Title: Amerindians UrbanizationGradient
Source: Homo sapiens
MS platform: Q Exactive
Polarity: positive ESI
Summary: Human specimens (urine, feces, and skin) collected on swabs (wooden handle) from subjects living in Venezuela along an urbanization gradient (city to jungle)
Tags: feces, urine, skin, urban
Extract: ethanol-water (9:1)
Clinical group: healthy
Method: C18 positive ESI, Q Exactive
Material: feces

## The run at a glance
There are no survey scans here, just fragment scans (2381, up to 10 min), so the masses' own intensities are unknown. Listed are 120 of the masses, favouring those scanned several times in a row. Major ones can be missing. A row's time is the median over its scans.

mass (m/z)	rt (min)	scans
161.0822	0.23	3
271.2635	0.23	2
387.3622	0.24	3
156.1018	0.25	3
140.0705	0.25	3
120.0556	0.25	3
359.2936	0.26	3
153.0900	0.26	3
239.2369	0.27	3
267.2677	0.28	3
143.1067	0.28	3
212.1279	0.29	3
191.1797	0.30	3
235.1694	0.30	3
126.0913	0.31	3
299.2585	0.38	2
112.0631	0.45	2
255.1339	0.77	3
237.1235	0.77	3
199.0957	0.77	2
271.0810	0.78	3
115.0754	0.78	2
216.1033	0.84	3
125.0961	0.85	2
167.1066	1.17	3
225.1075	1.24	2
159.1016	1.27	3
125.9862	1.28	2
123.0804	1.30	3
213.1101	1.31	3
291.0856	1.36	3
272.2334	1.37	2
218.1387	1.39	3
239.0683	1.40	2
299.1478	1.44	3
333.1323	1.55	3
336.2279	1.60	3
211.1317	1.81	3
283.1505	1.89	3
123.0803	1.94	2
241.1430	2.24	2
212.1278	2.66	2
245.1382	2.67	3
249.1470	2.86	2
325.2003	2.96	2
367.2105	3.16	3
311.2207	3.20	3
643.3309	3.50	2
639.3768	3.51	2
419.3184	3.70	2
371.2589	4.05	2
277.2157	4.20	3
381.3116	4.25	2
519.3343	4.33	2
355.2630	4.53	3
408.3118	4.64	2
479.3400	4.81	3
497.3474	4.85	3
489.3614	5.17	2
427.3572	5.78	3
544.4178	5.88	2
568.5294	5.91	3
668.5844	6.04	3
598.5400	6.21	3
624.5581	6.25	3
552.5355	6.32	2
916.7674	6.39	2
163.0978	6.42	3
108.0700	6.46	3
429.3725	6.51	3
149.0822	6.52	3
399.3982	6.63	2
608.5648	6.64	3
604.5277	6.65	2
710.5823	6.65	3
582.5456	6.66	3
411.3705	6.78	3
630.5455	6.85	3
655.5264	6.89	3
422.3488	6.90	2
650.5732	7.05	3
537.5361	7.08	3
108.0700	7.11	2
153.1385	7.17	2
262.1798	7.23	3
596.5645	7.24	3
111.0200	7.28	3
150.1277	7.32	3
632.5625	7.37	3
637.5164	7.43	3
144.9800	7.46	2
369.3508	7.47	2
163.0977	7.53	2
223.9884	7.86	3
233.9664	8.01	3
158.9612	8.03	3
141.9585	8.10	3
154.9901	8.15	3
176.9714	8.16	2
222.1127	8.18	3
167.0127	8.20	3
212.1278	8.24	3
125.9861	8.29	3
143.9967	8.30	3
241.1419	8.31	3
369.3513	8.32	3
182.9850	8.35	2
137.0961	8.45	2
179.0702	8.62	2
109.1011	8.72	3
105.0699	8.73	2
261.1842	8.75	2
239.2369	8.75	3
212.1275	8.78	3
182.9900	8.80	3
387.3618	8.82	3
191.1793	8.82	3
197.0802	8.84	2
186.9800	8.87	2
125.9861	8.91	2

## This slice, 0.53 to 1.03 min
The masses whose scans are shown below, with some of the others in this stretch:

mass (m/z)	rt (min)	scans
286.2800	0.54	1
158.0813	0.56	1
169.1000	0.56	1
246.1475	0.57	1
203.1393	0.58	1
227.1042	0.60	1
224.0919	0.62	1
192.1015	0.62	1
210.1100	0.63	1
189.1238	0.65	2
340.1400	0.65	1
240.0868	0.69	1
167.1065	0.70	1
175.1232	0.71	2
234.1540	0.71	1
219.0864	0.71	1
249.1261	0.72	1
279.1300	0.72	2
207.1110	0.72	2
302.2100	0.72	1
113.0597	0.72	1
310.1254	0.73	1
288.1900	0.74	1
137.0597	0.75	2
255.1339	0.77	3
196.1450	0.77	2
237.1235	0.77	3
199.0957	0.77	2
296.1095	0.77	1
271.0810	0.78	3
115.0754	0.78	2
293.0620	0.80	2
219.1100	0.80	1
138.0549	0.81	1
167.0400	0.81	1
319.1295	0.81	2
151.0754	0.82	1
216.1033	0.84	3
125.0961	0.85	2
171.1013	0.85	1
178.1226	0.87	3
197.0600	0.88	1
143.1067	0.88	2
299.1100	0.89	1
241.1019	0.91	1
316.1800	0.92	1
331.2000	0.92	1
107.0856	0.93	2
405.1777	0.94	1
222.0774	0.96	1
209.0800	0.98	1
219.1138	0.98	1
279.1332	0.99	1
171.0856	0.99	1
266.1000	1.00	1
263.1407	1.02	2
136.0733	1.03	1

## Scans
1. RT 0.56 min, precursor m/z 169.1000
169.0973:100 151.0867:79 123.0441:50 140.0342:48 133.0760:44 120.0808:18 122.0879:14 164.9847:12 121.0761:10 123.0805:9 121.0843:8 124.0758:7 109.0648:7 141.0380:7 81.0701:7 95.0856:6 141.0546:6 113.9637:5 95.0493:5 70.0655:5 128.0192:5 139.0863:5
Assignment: By mass alone: 95.0856 C7H11+, 81.0701 C6H9+.

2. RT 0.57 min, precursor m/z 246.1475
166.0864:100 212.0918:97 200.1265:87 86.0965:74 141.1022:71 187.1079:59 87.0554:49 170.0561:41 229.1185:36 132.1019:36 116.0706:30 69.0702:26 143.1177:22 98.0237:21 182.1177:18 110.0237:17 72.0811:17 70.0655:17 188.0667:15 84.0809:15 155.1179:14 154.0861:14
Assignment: By mass alone: 116.0706 C5H10NO2+, 110.0237 C5H4NO2+, 98.0237 C4H4NO2+, 86.0965 C5H12N+, 84.0809 C5H10N+, 72.0811 C4H10N+, 70.0655 C4H8N+, 69.0702 C5H9+. Often a marker: 86.0965 (leucine or isoleucine immonium), 70.0655 (proline immonium); isomers are possible.

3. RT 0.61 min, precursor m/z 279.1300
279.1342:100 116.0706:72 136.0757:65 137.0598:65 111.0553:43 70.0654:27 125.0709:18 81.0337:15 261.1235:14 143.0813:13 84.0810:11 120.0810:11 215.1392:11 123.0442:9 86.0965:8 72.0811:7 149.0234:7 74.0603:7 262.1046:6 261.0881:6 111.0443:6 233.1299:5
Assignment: Candidate ion formulas, none certain: C9H19N4O6+ 0.44. By mass alone: 143.0813 C6H11N2O2+, 120.0810 C8H10N+, 116.0706 C5H10NO2+, 111.0553 C5H7N2O+, 86.0965 C5H12N+, 84.0810 C5H10N+, 74.0603 C3H8NO+, 72.0811 C4H10N+, 70.0654 C4H8N+. Often a marker: 120.0810 (phenylalanine immonium), 84.0810 (lysine or pipecolate immonium), 70.0654 (proline immonium); isomers are possible.

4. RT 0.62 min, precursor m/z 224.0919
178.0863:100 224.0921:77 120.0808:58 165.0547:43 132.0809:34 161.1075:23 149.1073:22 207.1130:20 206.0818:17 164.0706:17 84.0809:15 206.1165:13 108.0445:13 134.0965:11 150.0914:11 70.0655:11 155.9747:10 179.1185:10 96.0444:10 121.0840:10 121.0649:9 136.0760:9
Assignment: Likely formula C11H13NO4 ([M+H]+, ion C11H14NO4+). (p = 0.90).
Assigned peaks:
224.0921 C11H14NO4+ (precursor)
206.0818 C11H12NO3+
178.0863 C10H12NO2+
165.0547 C9H9O3+
164.0706 C9H10NO2+
150.0914 C9H12NO+
136.0760 C8H10NO+
134.0965 C9H12N+
132.0809 C9H10N+
121.0649 C8H9O+
120.0808 C8H10N+
108.0445 C6H6NO+
96.0444 C5H6NO+
84.0809 C5H10N+
70.0655 C4H8N+

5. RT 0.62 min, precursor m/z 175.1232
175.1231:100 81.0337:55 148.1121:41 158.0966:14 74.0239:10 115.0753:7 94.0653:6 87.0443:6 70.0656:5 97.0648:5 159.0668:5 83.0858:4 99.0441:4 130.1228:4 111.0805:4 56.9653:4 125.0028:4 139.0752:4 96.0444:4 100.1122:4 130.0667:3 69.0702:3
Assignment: The ion is C11H15N2+. A better scan would help confirm this.

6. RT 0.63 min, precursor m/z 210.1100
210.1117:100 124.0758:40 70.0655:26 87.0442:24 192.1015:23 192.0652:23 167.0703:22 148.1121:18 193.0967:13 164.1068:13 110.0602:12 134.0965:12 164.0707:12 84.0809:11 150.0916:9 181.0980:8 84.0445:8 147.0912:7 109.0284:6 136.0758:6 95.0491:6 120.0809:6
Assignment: By mass alone: 87.0442 C4H7O2+, 84.0809 C5H10N+, 84.0445 C4H6NO+, 70.0655 C4H8N+. Often a marker: 84.0809 (lysine or pipecolate immonium), 84.0445 (glutamate or glutamine fragment), 70.0655 (proline immonium); isomers are possible.

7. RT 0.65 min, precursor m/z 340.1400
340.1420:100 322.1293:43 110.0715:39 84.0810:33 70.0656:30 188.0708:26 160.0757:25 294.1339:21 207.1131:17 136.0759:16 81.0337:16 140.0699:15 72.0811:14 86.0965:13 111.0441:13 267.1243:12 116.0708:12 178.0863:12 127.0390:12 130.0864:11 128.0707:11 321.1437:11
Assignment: Precursor loses H2O to 322.1293, CH2O2 to 294.1339, C6H10O5 to 178.0863, C6H12O6 to 160.0757. By mass alone: 116.0708 C5H10NO2+, 86.0965 C5H12N+, 84.0810 C5H10N+, 72.0811 C4H10N+, 70.0656 C4H8N+. Often a marker: 86.0965 (leucine or isoleucine immonium), 84.0810 (lysine or pipecolate immonium), 70.0656 (proline immonium); isomers are possible.

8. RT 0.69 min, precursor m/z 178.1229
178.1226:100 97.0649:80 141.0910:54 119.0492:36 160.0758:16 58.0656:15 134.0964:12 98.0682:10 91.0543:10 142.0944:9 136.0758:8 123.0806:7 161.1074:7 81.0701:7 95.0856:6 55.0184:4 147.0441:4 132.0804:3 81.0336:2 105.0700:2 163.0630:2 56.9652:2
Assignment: Tentatively trimethyl(phenacyl)azanium, C[N+](C)(C)CC(=O)c1ccccc1 (C11H16NO, [M]+). (p = 0.66).
Assigned peaks:
178.1226 C11H16NO+ (precursor)
136.0758 C8H10NO+
134.0964 C9H12N+
123.0806 C8H11O+
119.0492 C8H7O+
97.0649 C6H9O+
95.0856 C7H11+
91.0543 C7H7+
81.0701 C6H9+
58.0656 C3H8N+
55.0184 C3H3O+
Chance of each structure for C11H16NO [M]+:
trimethyl(phenacyl)azanium, C[N+](C)(C)CC(=O)c1ccccc1 (66%)
not listed (34%)

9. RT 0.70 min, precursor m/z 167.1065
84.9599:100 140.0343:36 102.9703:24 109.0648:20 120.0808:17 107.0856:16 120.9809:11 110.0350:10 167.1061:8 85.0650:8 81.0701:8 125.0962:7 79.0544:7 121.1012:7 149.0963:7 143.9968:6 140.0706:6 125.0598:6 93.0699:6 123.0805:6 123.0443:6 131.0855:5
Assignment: Precursor loses C2H4O2 to 107.0856. By mass alone: 120.0808 C8H10N+, 107.0856 C8H11+, 93.0699 C7H9+, 81.0701 C6H9+, 79.0544 C6H7+. Often a marker: 120.0808 (phenylalanine immonium); isomers are possible.

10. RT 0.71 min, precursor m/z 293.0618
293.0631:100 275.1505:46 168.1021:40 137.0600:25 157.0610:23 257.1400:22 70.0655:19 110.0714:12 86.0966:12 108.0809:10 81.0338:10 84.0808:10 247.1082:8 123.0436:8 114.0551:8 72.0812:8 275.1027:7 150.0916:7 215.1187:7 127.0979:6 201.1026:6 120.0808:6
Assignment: By mass alone: 86.0966 C5H12N+, 84.0808 C5H10N+, 81.0338 C5H5O+, 72.0812 C4H10N+, 70.0655 C4H8N+. Often a marker: 86.0966 (leucine or isoleucine immonium), 84.0808 (lysine or pipecolate immonium), 70.0655 (proline immonium); isomers are possible.

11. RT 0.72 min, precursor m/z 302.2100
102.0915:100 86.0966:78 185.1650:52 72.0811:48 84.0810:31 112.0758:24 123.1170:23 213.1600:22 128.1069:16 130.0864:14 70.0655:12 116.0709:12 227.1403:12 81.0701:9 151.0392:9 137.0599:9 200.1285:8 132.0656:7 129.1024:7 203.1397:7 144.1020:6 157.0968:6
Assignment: By mass alone: 123.1170 C9H15+, 116.0709 C5H10NO2+, 86.0966 C5H12N+, 84.0810 C5H10N+, 81.0701 C6H9+, 72.0811 C4H10N+, 70.0655 C4H8N+. Often a marker: 86.0966 (leucine or isoleucine immonium), 84.0810 (lysine or pipecolate immonium); isomers are possible.

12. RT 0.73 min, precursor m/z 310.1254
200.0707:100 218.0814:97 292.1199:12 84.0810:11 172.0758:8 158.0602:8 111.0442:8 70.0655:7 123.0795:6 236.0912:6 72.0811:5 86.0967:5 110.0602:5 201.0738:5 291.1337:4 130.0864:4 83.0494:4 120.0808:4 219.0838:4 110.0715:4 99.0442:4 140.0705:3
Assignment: Best ion formula, uncertain: C13H21NNaO6+. This ion alone may not settle the call. (p = 0.68).
Assigned peaks:
236.0912 C12H14NO4+
218.0814 C12H12NO3+
200.0707 C12H10NO2+
172.0758 C11H10NO+
158.0602 C10H8NO+
130.0864 C6H12NO2+
123.0795 C8H11O+
120.0808 C8H10N+
111.0442 C6H7O2+
110.0602 C6H8NO+
86.0967 C5H12N+
84.0810 C5H10N+
83.0494 C5H7O+
72.0811 C4H10N+
70.0655 C4H8N+

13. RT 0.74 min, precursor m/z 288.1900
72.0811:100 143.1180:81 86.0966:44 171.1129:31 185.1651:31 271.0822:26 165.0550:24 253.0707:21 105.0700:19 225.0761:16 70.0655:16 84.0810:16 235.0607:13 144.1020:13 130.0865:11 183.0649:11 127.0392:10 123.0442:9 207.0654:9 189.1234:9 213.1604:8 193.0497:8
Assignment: By mass alone: 86.0966 C5H12N+, 84.0810 C5H10N+, 72.0811 C4H10N+, 70.0655 C4H8N+. Often a marker: 86.0966 (leucine or isoleucine immonium), 84.0810 (lysine or pipecolate immonium), 70.0655 (proline immonium); isomers are possible.

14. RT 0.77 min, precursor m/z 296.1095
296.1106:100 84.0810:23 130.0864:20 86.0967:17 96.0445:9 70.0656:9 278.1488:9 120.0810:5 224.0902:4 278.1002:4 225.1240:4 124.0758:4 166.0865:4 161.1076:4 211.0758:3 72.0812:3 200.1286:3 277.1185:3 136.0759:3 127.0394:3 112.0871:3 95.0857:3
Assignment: Candidate ion formulas, none certain: C9H18N3O8+ 0.16. Precursor loses H2O to 278.1002. By mass alone: 127.0394 C6H7O3+, 120.0810 C8H10N+, 95.0857 C7H11+, 86.0967 C5H12N+, 84.0810 C5H10N+, 72.0812 C4H10N+, 70.0656 C4H8N+. Often a marker: 120.0810 (phenylalanine immonium), 86.0967 (leucine or isoleucine immonium), 84.0810 (lysine or pipecolate immonium); isomers are possible.

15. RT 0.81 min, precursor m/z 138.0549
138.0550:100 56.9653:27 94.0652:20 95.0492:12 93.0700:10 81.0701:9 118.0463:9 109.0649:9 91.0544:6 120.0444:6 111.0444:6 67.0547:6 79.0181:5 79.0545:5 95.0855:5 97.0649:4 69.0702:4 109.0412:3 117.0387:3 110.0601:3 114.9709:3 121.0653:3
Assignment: The ion is C7H8NO2+.

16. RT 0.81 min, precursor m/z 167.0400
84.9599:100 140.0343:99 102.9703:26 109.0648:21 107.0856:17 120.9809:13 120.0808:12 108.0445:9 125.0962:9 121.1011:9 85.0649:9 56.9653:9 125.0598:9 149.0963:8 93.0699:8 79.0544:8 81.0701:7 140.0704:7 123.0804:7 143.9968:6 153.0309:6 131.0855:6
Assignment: By mass alone: 93.0699 C7H9+.

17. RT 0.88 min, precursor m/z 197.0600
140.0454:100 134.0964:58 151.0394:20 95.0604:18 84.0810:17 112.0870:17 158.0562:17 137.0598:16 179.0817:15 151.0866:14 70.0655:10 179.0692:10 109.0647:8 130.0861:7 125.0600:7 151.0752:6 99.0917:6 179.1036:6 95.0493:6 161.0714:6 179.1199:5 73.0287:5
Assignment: By mass alone: 134.0964 C9H12N+, 99.0917 C5H11N2+, 95.0604 C5H7N2+, 73.0287 C3H5O2+, 70.0655 C4H8N+.

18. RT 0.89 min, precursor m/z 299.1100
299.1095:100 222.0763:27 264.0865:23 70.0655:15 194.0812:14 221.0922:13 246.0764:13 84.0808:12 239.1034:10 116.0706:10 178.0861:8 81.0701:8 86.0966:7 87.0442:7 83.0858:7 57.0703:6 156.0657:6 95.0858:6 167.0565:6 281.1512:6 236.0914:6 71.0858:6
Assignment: By mass alone: 116.0706 C5H10NO2+, 95.0858 C7H11+, 87.0442 C4H7O2+, 86.0966 C5H12N+, 84.0808 C5H10N+, 83.0858 C6H11+, 81.0701 C6H9+, 71.0858 C5H11+, 70.0655 C4H8N+, 57.0703 C4H9+. Often a marker: 86.0966 (leucine or isoleucine immonium), 84.0808 (lysine or pipecolate immonium), 70.0655 (proline immonium); isomers are possible.

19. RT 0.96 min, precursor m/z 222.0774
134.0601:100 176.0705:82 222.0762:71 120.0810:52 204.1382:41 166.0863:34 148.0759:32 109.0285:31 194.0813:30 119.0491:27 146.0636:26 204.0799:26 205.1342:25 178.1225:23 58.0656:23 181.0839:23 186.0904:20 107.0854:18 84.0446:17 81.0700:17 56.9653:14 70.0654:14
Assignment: Best ion formula, uncertain: C11H12NO4+. A better scan would help confirm this. (p = 0.72).
Assigned peaks:
222.0762 C11H12NO4+ (precursor)
194.0813 C10H12NO3+
176.0705 C10H10NO2+
166.0863 C9H12NO2+
148.0759 C9H10NO+
134.0601 C8H8NO+
120.0810 C8H10N+
119.0491 C8H7O+
109.0285 C6H5O2+
107.0854 C8H11+
84.0446 C4H6NO+
81.0700 C6H9+
70.0654 C4H8N+
58.0656 C3H8N+

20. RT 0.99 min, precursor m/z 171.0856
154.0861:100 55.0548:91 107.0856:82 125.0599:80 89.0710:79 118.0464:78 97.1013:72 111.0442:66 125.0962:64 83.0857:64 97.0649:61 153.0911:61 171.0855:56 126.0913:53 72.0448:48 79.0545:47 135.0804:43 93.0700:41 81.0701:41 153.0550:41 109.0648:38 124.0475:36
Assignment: By mass alone: 107.0856 C8H11+, 97.1013 C7H13+, 93.0700 C7H9+, 89.0710 C3H9N2O+, 83.0857 C6H11+, 81.0701 C6H9+, 79.0545 C6H7+, 72.0448 C3H6NO+, 55.0548 C4H7+.

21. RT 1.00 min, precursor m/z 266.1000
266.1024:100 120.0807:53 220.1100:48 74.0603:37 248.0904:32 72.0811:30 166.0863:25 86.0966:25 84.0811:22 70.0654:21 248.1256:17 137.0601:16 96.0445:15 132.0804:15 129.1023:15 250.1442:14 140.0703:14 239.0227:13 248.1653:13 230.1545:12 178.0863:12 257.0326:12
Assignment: Best ion formula, uncertain: C16H13N2O2+. The selected precursor is its M+1 isotope peak.

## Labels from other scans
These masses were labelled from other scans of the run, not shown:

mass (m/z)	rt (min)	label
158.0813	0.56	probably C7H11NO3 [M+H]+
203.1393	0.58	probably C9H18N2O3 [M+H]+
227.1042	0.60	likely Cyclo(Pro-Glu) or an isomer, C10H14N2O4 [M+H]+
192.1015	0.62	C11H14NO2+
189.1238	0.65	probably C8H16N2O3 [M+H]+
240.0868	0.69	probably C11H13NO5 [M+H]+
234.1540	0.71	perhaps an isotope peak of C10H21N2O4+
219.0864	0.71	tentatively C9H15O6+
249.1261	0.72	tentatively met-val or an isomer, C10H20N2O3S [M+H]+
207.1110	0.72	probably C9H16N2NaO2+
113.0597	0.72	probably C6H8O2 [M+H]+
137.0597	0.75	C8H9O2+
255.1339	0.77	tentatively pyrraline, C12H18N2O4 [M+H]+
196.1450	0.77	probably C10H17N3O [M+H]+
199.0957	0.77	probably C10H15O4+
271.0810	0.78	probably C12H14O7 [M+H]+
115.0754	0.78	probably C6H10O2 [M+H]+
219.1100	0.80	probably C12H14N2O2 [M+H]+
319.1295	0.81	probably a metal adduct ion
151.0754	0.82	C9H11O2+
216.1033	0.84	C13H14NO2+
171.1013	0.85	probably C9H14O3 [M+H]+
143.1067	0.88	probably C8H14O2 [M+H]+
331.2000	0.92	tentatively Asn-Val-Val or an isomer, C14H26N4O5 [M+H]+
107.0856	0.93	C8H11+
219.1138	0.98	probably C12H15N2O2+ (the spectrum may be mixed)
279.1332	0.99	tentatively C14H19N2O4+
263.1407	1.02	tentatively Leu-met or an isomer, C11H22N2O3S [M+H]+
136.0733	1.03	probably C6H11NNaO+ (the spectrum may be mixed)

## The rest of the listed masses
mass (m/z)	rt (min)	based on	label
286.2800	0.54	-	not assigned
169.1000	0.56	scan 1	not assigned
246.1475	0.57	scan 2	not assigned
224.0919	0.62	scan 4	probably C11H13NO4 [M+H]+
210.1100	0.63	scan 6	not assigned
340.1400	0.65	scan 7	not assigned
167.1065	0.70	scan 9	not assigned
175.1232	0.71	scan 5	probably C11H15N2+
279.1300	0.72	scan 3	not assigned
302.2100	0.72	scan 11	not assigned
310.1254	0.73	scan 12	tentatively C13H21NNaO6+
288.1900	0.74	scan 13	not assigned
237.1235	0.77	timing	probably [M+H-H2O]+ of the molecule that gives 255.1339 (tentatively pyrraline)
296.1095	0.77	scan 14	not assigned
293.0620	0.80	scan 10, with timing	probably [M+Na]+ of the molecule that gives 271.0810 (C12H14O7)
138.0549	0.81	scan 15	probably C7H8NO2+
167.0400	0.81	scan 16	not assigned
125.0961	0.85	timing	probably [M+H-H2O]+ of the molecule that gives 143.1067 (C8H14O2)
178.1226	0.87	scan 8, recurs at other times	tentatively trimethyl(phenacyl)azanium, C11H16NO [M]+ (perhaps background, or a peak's tail)
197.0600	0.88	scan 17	not assigned
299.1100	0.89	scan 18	not assigned
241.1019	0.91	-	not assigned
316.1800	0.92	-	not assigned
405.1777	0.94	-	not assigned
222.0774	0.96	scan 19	tentatively C11H12NO4+
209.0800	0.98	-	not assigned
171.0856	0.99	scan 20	not assigned
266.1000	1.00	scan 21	perhaps an isotope peak of C16H13N2O2+

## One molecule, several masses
- At 0.77 min, 2 masses probably come from one molecule, tentatively pyrraline (C12H18N2O4): 255.1339 [M+H]+ and 237.1235 [M+H-H2O]+.
- At 0.78 min, 2 masses probably come from one molecule, C12H14O7: 271.0810 [M+H]+ and 293.0620 [M+Na]+.
- At 0.88 min, 2 masses probably come from one molecule, C8H14O2: 143.1067 [M+H]+ and 125.0961 [M+H-H2O]+.